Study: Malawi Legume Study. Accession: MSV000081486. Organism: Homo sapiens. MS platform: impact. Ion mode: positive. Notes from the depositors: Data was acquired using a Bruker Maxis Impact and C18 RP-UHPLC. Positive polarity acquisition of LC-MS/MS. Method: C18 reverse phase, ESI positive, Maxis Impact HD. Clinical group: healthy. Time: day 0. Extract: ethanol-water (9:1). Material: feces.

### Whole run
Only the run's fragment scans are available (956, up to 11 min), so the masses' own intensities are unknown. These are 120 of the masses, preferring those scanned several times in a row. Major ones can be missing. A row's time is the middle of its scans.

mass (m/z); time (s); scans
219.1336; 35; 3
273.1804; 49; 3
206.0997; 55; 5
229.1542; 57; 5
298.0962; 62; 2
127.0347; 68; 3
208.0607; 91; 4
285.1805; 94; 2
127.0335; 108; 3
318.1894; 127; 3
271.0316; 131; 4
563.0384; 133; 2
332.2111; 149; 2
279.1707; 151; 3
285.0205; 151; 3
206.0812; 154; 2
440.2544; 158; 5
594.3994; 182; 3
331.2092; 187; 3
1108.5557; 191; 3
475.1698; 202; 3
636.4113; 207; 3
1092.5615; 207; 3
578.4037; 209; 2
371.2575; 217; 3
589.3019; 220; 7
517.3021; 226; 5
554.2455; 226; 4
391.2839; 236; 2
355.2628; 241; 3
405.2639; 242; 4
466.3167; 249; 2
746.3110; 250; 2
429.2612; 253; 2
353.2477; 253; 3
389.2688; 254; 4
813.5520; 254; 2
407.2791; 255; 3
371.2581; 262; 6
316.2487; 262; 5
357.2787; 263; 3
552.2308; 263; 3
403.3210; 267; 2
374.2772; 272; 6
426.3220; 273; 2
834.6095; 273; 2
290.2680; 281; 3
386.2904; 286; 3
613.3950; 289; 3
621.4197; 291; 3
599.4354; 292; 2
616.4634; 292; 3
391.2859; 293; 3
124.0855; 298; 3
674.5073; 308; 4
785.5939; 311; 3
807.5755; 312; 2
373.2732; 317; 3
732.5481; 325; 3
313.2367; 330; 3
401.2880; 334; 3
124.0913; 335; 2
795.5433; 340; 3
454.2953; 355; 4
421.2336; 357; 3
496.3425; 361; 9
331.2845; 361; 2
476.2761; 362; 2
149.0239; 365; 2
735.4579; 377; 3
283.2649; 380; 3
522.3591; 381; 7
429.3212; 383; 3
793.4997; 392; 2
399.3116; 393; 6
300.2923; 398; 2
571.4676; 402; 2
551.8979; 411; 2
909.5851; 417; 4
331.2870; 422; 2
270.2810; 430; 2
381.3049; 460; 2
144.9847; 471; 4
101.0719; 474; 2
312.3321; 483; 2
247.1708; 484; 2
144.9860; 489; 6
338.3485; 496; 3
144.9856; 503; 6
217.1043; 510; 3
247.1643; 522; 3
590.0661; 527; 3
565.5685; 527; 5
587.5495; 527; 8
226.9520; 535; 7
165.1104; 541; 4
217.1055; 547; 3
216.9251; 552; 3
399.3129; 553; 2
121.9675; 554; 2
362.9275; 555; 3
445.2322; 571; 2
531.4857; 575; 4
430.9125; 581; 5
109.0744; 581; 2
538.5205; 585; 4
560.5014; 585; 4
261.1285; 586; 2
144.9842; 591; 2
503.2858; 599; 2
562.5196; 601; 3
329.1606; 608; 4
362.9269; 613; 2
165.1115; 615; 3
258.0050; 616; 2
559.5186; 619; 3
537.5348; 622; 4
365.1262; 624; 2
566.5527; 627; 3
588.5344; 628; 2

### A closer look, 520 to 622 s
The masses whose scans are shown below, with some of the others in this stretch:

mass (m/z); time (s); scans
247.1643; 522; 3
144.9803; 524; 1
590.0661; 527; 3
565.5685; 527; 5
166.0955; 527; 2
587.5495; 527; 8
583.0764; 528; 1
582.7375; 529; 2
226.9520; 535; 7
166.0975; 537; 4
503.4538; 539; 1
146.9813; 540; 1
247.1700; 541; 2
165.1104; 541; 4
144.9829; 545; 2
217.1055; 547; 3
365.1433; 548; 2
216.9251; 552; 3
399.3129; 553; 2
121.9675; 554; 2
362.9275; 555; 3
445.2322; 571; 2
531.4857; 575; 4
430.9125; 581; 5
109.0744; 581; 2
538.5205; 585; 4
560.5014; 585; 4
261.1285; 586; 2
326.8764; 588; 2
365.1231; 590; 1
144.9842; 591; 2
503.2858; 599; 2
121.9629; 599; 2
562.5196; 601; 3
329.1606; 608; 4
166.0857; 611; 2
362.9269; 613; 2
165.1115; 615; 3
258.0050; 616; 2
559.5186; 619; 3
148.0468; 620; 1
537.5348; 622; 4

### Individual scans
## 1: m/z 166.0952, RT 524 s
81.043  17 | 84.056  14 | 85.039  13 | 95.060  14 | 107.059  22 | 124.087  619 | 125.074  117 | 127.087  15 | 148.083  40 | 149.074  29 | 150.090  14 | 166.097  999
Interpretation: Likely formula C8H11N3O ([M+H]+, ion C8H12N3O+). Estimated probability 0.88.
Fragment ions:
  m/z 166.097 precursor
  m/z 124.087 C6H10N3+
Possible structures for C8H11N3O [M+H]+ (probability):
  CC(=O)Nc1ccc(C)c(N)n1 (in silico), p=8%
  CC(=O)Nc1cc(C)cc(N)n1 (in silico), p=4%
  CC(=O)Nc1nc(N)ccc1C (in silico), p=3%
  none of these, p=85%

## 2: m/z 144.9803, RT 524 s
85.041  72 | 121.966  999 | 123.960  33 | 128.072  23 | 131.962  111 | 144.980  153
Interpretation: Likely inorganic or metal-containing ion. Estimated probability 0.80.

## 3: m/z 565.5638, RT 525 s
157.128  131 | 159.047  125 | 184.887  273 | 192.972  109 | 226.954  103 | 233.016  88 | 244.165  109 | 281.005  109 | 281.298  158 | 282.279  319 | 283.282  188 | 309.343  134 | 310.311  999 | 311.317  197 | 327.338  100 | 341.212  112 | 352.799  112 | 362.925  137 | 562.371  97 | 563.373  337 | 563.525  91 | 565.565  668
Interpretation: Best ion formula, uncertain: C36H73N2O2+. A better scan would help confirm this.

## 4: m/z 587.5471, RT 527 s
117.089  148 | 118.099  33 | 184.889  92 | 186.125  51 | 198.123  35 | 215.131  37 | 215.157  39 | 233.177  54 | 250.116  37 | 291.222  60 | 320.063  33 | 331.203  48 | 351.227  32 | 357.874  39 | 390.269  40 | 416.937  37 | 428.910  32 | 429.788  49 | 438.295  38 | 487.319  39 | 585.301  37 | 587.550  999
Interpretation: Best ion formula, uncertain: C36H72N2NaO2+. Another ion of the same compound would help confirm this.

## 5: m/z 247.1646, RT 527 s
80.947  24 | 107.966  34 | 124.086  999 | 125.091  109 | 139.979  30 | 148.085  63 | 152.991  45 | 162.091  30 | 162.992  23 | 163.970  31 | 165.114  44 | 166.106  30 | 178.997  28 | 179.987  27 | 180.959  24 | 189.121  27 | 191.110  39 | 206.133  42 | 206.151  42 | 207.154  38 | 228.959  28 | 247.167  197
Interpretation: The ion is C12H19N6+. A better scan would help confirm this. Estimated probability 0.91.
Fragment ions:
  m/z 247.167 precursor
  m/z 165.114 C8H13N4+
  m/z 124.086 C6H10N3+

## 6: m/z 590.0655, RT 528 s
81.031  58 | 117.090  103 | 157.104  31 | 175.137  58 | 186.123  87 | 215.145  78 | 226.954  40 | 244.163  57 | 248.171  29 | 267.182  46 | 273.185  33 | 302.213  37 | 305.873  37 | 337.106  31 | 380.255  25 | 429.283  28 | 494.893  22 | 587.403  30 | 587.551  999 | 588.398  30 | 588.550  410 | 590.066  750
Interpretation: Likely inorganic or metal-containing ion. Estimated probability 0.80.

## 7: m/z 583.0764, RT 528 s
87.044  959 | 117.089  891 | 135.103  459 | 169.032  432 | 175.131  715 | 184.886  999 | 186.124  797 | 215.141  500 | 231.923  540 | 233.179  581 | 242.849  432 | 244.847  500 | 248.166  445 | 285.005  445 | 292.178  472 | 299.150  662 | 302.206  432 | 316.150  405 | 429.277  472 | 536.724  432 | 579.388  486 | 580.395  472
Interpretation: Likely inorganic or metal-containing ion. A better scan would help confirm this. Estimated probability 0.64.

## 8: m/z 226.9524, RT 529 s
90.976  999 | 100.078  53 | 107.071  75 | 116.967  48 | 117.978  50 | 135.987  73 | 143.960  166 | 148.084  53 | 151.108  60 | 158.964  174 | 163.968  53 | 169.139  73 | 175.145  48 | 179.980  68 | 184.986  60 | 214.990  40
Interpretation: Likely salt cluster ion. Estimated probability 0.97.

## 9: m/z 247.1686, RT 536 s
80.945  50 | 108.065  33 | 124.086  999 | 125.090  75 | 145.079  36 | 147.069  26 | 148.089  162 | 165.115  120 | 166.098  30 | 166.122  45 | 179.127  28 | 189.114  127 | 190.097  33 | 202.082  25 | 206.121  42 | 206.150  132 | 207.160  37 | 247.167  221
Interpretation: Best ion formula, uncertain: C12H19N6+. A better scan would help confirm this. Estimated probability 0.83.
Fragment ions:
  m/z 247.167 precursor
  m/z 189.114 C10H13N4+
  m/z 165.115 C8H13N4+
  m/z 124.086 C6H10N3+

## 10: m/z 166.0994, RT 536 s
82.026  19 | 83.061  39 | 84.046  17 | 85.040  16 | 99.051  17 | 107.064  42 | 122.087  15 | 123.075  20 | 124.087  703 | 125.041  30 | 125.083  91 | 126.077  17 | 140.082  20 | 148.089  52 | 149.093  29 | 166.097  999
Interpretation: Likely formula C8H11N3O ([M+H]+, ion C8H12N3O+). Estimated probability 0.82.
Fragment ions:
  m/z 166.097 precursor
  m/z 124.087 C6H10N3+
  m/z 83.061 C4H7N2+
Possible structures for C8H11N3O [M+H]+ (probability):
  CC(=O)Nc1ccc(C)c(N)n1 (in silico), p=8%
  N-(2,4-diaminophenyl)acetamide, CC(=O)Nc1ccc(N)cc1N, p=8%
  CC(=O)Nc1nc(N)ccc1C (in silico), p=4%
  CC(=O)Nc1cc(C)cc(N)n1 (in silico), p=4%
  none of these, p=76%

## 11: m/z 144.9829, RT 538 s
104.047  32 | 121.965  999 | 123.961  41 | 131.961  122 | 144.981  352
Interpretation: Likely inorganic or metal-containing ion. Estimated probability 0.80.

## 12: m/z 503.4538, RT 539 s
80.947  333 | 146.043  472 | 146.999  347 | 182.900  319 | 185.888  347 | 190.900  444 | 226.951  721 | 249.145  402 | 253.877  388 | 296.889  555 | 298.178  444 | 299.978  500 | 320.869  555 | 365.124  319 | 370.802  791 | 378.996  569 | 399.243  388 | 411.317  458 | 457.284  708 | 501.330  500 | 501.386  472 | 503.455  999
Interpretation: Best ion formula, uncertain: C28H55N8+. Some main peaks are unassigned, so the spectrum may be mixed.

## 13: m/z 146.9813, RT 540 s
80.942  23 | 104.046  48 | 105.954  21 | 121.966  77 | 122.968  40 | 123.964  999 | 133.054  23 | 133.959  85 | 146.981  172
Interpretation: Likely inorganic or metal-containing ion. Estimated probability 0.80.

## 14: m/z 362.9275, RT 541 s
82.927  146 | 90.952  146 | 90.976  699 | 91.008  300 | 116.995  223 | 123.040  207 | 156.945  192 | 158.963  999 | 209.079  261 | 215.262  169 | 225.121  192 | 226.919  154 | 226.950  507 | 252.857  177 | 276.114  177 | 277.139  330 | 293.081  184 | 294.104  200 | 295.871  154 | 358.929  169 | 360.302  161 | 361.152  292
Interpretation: Likely salt cluster ion. A better scan would help confirm this. Estimated probability 0.74.

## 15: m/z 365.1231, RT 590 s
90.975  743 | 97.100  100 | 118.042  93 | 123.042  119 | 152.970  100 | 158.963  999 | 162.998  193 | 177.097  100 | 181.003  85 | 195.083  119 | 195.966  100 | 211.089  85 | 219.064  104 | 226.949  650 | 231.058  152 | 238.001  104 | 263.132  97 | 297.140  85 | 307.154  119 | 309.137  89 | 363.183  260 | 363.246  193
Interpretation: Mass differences fit C6H10O4 to 219.064. Small ions: 97.100 C7H13+.

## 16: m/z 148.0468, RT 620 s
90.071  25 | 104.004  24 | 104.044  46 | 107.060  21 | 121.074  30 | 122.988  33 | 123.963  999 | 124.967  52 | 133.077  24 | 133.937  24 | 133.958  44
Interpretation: Likely formula C2H5N5O3 ([M+H]+, ion C2H6N5O3+). Some main peaks are unassigned, so the spectrum may be mixed.

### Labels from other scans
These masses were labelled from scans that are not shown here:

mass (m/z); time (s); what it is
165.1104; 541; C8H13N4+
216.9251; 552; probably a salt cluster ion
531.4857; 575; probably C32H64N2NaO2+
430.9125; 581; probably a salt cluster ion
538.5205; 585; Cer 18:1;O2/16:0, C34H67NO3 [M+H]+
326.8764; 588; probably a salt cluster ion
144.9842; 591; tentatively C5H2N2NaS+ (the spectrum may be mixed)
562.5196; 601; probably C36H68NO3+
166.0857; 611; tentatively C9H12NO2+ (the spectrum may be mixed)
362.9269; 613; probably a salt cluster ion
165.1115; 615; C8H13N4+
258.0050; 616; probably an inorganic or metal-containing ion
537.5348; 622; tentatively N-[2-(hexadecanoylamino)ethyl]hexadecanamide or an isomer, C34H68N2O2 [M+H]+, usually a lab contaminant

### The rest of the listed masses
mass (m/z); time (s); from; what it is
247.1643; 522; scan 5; probably C12H19N6+
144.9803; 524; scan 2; probably an inorganic or metal-containing ion
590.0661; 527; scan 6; probably an inorganic or metal-containing ion
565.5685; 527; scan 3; tentatively C36H73N2O2+
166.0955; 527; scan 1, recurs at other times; probably C8H11N3O [M+H]+ (perhaps background, or a peak's tail)
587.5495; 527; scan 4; tentatively C36H72N2NaO2+
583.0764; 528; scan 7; probably an inorganic or metal-containing ion
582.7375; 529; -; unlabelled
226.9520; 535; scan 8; probably a salt cluster ion
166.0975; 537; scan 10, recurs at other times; probably C8H11N3O [M+H]+ (perhaps background, or a peak's tail)
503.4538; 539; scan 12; tentatively C28H55N8+ (the spectrum may be mixed)
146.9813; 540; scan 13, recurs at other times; probably an inorganic or metal-containing ion (perhaps background, or a peak's tail)
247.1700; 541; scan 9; tentatively C12H19N6+
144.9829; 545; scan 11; probably an inorganic or metal-containing ion
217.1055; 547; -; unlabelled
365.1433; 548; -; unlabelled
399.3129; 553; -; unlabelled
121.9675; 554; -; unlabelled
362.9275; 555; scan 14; probably a salt cluster ion
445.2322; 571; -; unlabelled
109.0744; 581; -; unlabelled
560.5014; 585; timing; probably [M+Na]+ of the molecule that gives 538.5205 (Cer 18:1;O2/16:0)
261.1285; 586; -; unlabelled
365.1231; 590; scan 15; unlabelled
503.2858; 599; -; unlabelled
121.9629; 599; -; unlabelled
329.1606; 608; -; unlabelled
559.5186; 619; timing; probably [M+Na]+ of the molecule that gives 537.5348 (tentatively N-[2-(hexadecanoylamino)ethyl]hexadecanamide or an isomer), usually a lab contaminant
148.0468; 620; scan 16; probably C2H5N5O3 [M+H]+ (the spectrum may be mixed)

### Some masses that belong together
- At 585 s, 2 masses probably come from one molecule, Cer 18:1;O2/16:0 (C34H67NO3): 538.5205 [M+H]+ and 560.5014 [M+Na]+.
- At 622 s, 2 masses probably come from one molecule, tentatively N-[2-(hexadecanoylamino)ethyl]hexadecanamide or an isomer (C34H68N2O2), usually a lab contaminant: 537.5348 [M+H]+ and 559.5186 [M+Na]+.